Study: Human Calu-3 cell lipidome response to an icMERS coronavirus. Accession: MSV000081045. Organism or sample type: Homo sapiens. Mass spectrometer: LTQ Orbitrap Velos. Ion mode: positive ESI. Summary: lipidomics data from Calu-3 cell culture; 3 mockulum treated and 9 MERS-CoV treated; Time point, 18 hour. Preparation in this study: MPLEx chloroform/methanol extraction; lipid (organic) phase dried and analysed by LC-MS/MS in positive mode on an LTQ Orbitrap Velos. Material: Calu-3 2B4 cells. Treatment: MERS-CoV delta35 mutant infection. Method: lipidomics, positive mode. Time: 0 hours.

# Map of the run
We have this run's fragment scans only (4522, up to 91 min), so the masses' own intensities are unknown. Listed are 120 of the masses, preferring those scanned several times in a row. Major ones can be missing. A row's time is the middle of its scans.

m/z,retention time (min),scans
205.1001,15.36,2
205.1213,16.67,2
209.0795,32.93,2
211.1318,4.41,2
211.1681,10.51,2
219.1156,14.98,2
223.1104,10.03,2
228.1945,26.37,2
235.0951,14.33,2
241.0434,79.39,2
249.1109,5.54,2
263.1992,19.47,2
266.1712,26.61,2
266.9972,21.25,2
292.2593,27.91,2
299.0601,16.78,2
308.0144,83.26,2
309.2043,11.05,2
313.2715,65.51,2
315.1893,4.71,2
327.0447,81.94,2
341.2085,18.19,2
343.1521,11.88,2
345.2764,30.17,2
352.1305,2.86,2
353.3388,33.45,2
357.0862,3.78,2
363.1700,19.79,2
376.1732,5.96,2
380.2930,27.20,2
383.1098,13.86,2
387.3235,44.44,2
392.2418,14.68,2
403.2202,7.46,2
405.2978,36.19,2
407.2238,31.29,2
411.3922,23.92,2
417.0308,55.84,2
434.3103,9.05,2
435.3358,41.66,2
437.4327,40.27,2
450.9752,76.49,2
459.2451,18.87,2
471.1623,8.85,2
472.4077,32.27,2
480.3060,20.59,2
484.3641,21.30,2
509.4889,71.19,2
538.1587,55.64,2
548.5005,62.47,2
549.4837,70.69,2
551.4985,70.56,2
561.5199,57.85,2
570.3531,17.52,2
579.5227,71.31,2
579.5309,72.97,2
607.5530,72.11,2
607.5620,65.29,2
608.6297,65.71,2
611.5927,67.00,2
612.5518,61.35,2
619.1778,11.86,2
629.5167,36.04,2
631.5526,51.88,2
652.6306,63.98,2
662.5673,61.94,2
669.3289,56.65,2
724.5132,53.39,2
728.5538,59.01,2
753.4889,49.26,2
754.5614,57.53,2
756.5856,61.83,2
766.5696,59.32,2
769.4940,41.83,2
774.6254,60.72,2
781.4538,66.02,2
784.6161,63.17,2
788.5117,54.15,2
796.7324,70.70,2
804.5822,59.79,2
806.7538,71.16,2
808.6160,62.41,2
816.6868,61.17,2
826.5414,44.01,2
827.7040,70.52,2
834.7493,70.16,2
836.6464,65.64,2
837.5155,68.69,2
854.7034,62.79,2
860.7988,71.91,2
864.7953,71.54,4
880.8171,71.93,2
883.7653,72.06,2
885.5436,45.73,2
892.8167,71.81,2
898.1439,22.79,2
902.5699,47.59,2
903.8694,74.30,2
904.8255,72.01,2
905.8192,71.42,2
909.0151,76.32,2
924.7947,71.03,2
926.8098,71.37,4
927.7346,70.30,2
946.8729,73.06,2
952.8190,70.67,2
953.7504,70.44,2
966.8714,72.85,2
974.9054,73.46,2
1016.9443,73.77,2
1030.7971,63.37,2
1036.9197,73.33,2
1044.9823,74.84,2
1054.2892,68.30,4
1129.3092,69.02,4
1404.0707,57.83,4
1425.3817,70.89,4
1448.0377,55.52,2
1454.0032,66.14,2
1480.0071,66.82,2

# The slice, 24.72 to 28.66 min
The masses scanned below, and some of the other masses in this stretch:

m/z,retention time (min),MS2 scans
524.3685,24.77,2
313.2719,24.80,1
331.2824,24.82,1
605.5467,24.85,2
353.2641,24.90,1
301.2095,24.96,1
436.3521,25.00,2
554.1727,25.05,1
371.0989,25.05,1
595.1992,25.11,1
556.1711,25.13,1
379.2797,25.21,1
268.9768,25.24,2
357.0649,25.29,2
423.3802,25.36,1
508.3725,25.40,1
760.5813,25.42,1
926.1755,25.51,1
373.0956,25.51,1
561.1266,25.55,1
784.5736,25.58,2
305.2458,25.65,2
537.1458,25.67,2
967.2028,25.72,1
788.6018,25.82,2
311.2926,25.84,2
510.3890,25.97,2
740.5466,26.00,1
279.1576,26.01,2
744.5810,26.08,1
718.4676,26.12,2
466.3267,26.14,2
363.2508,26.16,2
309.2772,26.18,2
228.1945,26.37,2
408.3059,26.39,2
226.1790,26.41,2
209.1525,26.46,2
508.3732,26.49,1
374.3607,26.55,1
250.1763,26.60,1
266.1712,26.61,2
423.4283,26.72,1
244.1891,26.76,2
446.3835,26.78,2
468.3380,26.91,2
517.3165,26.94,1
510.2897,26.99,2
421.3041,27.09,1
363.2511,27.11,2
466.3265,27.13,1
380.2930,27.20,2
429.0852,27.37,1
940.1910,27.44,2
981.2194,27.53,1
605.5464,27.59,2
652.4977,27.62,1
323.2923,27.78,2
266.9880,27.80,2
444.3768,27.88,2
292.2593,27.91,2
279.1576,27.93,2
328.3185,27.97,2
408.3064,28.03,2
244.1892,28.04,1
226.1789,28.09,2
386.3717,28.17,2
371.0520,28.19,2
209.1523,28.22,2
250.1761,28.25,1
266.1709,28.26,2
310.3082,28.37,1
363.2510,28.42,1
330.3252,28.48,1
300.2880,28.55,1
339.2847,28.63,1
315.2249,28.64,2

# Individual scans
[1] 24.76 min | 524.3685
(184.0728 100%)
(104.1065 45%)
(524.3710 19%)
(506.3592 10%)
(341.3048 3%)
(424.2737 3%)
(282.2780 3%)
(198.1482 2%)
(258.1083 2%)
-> lysophosphatidylcholine; LPC 18:0; C26H54NO7P; [M+H]+. The spectrum gives chain length, not branching or attachment site.
Annotated peaks:
- 524.3710 precursor
- 506.3592 C26H53NO6P+
- 184.0728 C5H15NO4P+
- 104.1065 C5H14NO+

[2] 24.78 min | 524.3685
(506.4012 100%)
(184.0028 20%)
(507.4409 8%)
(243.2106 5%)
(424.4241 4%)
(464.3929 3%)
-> Ion formula probably C26H55NO7P+. Some main peaks are unassigned, so the spectrum may be mixed.

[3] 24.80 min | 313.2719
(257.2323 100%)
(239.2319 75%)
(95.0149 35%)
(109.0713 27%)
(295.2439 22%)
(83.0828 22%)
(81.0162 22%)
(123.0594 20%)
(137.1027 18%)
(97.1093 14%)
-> Ion formula C19H37O3+; adduct and structure open. This scan alone may not settle the call. Some main peaks are unassigned, so the spectrum may be mixed.

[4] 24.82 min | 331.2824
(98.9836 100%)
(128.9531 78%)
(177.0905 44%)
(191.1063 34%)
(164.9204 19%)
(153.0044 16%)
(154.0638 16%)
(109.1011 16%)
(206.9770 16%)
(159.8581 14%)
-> Ion formula probably C19H39O4+. This scan alone may not settle the call.

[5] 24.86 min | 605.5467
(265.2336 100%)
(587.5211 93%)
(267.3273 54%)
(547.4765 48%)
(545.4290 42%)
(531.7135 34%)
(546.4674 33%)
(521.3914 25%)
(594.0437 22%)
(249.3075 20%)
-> Ion formula C39H73O4+; adduct and structure open. This scan alone may not settle the call.

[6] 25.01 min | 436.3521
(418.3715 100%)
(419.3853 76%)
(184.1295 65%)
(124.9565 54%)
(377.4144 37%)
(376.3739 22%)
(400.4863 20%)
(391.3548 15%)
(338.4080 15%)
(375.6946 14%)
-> Ion formula C23H51NO4P+; adduct and structure open. This scan alone may not settle the call.

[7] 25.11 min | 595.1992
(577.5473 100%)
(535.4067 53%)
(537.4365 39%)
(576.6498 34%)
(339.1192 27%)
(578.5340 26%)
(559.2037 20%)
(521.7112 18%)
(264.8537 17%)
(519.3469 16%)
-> Ion formula probably C28H35O14+. Some main peaks are unassigned, so the spectrum may be mixed.

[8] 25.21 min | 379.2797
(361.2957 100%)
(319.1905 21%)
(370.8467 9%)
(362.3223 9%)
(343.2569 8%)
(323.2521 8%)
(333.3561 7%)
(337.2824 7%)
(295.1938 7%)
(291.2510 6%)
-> Ion formula C21H40NaO4+; adduct and structure open. Another ion of the same compound would help confirm this. Some main peaks are unassigned, so the spectrum may be mixed.

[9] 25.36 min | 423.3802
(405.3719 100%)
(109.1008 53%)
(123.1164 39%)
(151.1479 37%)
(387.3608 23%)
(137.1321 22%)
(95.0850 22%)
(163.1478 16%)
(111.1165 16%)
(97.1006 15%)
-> Ion formula C27H51O3+; adduct and structure open. (p = 0.93).
Annotated peaks:
- 405.3719 C27H49O2+
- 387.3608 C27H47O+
- 163.1478 C12H19+
- 151.1479 C11H19+
- 137.1321 C10H17+
- 123.1164 C9H15+
- 111.1165 C8H15+
- 109.1008 C8H13+
- 97.1006 C7H13+
- 95.0850 C7H11+

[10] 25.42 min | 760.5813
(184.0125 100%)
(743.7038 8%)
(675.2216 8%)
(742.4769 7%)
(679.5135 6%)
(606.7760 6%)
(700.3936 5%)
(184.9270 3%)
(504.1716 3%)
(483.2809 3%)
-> Ion formula C42H83NO8P+; adduct and structure open. (p = 0.92) Likely class: Glycerophospholipids.

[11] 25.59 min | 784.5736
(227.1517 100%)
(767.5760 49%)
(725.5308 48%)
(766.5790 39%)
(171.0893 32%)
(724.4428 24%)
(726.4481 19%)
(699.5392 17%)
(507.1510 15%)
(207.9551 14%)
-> Ion formula C40H82NO13+; adduct and structure open. This scan alone may not settle the call.

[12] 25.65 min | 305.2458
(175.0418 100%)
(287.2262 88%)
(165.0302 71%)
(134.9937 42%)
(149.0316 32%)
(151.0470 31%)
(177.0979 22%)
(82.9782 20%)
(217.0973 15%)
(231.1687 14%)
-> Ion formula C20H33O2+; adduct and structure open. This scan alone may not settle the call. Some main peaks are unassigned, so the spectrum may be mixed.

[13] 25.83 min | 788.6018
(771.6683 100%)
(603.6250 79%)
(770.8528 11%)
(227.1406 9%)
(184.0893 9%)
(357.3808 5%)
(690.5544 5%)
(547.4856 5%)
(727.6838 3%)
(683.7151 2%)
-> Ion formula probably C40H86NO13+. This scan alone may not settle the call. Some main peaks are unassigned, so the spectrum may be mixed.

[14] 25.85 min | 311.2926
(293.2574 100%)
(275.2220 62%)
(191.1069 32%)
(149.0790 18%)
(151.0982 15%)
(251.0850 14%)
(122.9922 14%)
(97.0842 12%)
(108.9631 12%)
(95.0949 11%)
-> Ion formula probably C20H39O2+. Some main peaks are unassigned, so the spectrum may be mixed.

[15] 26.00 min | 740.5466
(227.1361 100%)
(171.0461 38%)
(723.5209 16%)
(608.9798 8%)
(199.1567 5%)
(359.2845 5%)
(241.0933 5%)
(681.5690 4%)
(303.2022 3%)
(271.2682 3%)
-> Ion formula C38H78NO12+; adduct and structure open. This scan alone may not settle the call. Some main peaks are unassigned, so the spectrum may be mixed.

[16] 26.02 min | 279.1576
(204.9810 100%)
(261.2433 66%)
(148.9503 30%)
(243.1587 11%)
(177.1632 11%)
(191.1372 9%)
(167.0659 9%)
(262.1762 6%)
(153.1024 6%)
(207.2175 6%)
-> Ion formula C16H23O4+; adduct and structure open. This scan alone may not settle the call. Some main peaks are unassigned, so the spectrum may be mixed.

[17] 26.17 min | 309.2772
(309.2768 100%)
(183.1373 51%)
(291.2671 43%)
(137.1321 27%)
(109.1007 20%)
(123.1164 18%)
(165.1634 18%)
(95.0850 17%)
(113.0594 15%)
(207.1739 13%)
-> Ion formula C20H37O2+; adduct and structure open. (p = 1.00).
Annotated peaks:
- 309.2768 precursor
- 291.2671 C20H35O+
- 207.1739 C14H23O+
- 183.1373 C11H19O2+
- 165.1634 C12H21+
- 137.1321 C10H17+
- 123.1164 C9H15+
- 113.0594 C6H9O2+
- 109.1007 C8H13+
- 95.0850 C7H11+

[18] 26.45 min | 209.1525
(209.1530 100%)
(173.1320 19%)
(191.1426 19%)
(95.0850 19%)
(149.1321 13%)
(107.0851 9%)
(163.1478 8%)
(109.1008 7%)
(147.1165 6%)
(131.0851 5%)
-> Ion formula C13H21O2+; adduct and structure open. (p = 1.00).
Annotated peaks:
- 209.1530 precursor
- 191.1426 C13H19O+
- 173.1320 C13H17+
- 163.1478 C12H19+
- 149.1321 C11H17+
- 147.1165 C11H15+
- 131.0851 C10H11+
- 109.1008 C8H13+
- 107.0851 C8H11+
- 95.0850 C7H11+

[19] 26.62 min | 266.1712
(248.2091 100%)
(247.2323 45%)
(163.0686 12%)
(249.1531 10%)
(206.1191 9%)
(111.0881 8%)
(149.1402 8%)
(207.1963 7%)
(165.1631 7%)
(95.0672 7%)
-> Ion formula C13H25NNaO3+; adduct and structure open. Another ion of the same compound would help confirm this. Some main peaks are unassigned, so the spectrum may be mixed.

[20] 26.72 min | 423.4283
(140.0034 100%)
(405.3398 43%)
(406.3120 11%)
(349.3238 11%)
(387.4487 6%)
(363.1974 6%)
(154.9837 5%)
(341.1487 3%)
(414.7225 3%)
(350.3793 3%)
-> Ion formula probably C27H55N2O+. This scan alone may not settle the call. Some main peaks are unassigned, so the spectrum may be mixed.

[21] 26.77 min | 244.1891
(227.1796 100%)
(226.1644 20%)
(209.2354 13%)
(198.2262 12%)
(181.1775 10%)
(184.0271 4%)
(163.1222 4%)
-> Ion formula probably C13H26NO3+. Some main peaks are unassigned, so the spectrum may be mixed.

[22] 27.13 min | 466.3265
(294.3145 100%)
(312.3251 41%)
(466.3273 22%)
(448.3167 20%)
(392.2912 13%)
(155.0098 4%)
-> Likely formula C23H48NO6P ([M+H]+, ion C23H49NO6P+). (p = 0.98). Likely class: Glycerophospholipids.
Annotated peaks:
- 466.3273 precursor
- 448.3167 C23H47NO5P+
- 392.2912 C20H43NO4P+
- 312.3251 C20H42NO+
- 294.3145 C20H40N+
- 155.0098 C3H8O5P+

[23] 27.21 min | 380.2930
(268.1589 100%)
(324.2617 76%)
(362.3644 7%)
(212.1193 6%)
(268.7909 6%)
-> Ion formula C26H38NO+; adduct and structure open. This scan alone may not settle the call.

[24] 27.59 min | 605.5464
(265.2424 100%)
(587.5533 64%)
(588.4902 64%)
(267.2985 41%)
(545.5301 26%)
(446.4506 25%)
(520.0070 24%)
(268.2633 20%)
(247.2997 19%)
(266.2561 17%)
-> Ion formula C39H73O4+; adduct and structure open. This scan alone may not settle the call.

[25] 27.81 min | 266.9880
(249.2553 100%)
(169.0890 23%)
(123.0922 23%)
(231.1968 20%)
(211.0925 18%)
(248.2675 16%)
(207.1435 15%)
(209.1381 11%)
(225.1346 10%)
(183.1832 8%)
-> Reads as inorganic or metal-containing ion. This scan alone may not settle the call. (p = 0.78)

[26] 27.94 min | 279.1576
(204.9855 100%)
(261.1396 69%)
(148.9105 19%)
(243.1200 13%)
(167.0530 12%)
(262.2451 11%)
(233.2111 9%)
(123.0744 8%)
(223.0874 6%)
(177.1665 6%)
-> Ion formula C16H23O4+; adduct and structure open. This scan alone may not settle the call. Some main peaks are unassigned, so the spectrum may be mixed.

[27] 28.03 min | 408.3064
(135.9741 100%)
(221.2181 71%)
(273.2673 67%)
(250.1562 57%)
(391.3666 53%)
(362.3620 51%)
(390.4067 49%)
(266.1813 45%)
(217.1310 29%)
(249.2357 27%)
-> Ion formula probably C24H42NO4+. This scan alone may not settle the call. Some main peaks are unassigned, so the spectrum may be mixed.

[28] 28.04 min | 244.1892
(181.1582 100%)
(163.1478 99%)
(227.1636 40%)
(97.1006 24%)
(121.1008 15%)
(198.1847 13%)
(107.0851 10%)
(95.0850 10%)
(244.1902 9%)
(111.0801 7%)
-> Ion formula C13H26NO3+; adduct and structure open. (p = 1.00).
Annotated peaks:
- 244.1902 precursor
- 227.1636 C13H23O3+
- 198.1847 C12H24NO+
- 181.1582 C12H21O+
- 163.1478 C12H19+
- 121.1008 C9H13+
- 111.0801 C7H11O+
- 107.0851 C8H11+
- 97.1006 C7H13+
- 95.0850 C7H11+

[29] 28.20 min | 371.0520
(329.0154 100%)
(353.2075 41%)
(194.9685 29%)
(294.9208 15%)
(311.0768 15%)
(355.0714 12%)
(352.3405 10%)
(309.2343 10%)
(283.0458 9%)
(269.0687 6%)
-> Reads as metal adduct ion. This scan alone may not settle the call. (p = 0.76)

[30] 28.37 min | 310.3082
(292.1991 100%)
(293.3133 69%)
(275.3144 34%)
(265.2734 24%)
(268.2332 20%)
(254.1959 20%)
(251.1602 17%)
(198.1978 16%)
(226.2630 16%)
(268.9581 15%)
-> Ion formula probably C20H40NO+. This scan alone may not settle the call. Some main peaks are unassigned, so the spectrum may be mixed.

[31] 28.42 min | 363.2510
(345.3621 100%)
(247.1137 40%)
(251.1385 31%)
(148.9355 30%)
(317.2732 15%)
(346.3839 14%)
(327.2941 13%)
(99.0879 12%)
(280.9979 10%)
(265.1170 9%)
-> Ion formula C22H35O4+; adduct and structure open. This scan alone may not settle the call.

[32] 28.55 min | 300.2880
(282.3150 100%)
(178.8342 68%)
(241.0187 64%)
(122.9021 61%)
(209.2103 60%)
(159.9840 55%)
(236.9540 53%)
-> Ion formula C18H38NO2+; adduct and structure open.

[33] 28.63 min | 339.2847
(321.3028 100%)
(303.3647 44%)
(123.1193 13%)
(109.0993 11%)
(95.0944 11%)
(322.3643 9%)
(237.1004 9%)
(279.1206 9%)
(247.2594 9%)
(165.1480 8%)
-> Ion formula probably C19H40NaO3+. Another ion of the same compound would help confirm this.

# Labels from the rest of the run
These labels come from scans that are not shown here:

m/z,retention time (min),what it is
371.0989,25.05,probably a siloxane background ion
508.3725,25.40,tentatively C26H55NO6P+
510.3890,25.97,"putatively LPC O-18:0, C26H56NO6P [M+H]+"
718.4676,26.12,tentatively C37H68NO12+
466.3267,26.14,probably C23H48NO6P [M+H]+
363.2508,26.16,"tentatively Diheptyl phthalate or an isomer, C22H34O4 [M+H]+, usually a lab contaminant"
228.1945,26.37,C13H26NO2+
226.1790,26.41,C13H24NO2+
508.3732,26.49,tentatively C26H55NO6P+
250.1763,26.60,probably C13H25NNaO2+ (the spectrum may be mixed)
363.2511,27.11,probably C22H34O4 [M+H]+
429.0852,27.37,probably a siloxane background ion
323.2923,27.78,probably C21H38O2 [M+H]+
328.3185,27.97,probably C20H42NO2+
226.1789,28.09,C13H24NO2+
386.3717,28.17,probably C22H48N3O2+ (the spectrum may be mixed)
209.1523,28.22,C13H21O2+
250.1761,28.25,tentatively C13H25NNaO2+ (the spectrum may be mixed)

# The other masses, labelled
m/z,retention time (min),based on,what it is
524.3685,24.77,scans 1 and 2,"LPC 18:0, C26H54NO7P [M+H]+"
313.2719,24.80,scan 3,probably C19H37O3+ (the spectrum may be mixed)
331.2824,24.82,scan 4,tentatively C19H39O4+
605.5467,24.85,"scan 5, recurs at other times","probably C39H73O4+ (perhaps background, or a peak's tail)"
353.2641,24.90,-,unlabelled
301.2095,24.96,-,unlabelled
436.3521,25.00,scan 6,probably C23H51NO4P+
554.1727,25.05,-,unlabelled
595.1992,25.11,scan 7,tentatively C28H35O14+ (the spectrum may be mixed)
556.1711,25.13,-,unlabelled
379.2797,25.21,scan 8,probably C21H40NaO4+ (the spectrum may be mixed)
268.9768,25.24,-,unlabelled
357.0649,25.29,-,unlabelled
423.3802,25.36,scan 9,C27H51O3+
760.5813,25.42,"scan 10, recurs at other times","C42H83NO8P+ (perhaps background, or a peak's tail)"
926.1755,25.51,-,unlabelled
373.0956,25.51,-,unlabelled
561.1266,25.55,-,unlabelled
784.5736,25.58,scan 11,probably C40H82NO13+
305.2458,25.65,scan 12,probably C20H33O2+ (the spectrum may be mixed)
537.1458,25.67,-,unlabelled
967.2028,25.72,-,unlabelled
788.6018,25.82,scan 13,tentatively C40H86NO13+ (the spectrum may be mixed)
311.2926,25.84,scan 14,tentatively C20H39O2+ (the spectrum may be mixed)
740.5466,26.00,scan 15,probably C38H78NO12+ (the spectrum may be mixed)
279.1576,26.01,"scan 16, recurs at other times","probably C16H23O4+ (the spectrum may be mixed) (perhaps background, or a peak's tail)"
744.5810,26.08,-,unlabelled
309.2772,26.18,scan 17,C20H37O2+
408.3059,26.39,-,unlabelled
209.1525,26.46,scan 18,C13H21O2+
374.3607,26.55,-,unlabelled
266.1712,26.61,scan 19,probably C13H25NNaO3+ (the spectrum may be mixed)
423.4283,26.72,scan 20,tentatively C27H55N2O+ (the spectrum may be mixed)
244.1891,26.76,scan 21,tentatively C13H26NO3+ (the spectrum may be mixed)
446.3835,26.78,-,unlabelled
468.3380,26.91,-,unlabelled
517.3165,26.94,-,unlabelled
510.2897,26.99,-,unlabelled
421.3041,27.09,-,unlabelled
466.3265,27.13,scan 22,probably C23H48NO6P [M+H]+
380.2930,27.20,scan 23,probably C26H38NO+
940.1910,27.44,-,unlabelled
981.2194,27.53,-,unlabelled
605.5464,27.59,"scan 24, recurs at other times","probably C39H73O4+ (perhaps background, or a peak's tail)"
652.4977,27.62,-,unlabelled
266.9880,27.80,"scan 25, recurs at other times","probably an inorganic or metal-containing ion (perhaps background, or a peak's tail)"
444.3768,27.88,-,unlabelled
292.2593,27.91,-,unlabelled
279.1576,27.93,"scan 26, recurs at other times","probably C16H23O4+ (the spectrum may be mixed) (perhaps background, or a peak's tail)"
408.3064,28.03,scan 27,tentatively C24H42NO4+ (the spectrum may be mixed)
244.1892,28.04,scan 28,C13H26NO3+
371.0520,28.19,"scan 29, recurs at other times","probably a metal adduct ion (perhaps background, or a peak's tail)"
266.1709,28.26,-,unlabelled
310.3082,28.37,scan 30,tentatively C20H40NO+ (the spectrum may be mixed)
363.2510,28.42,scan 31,probably C22H35O4+
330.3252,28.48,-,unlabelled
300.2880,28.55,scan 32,probably C18H38NO2+
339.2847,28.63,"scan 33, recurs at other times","tentatively C19H40NaO3+ (perhaps background, or a peak's tail)"
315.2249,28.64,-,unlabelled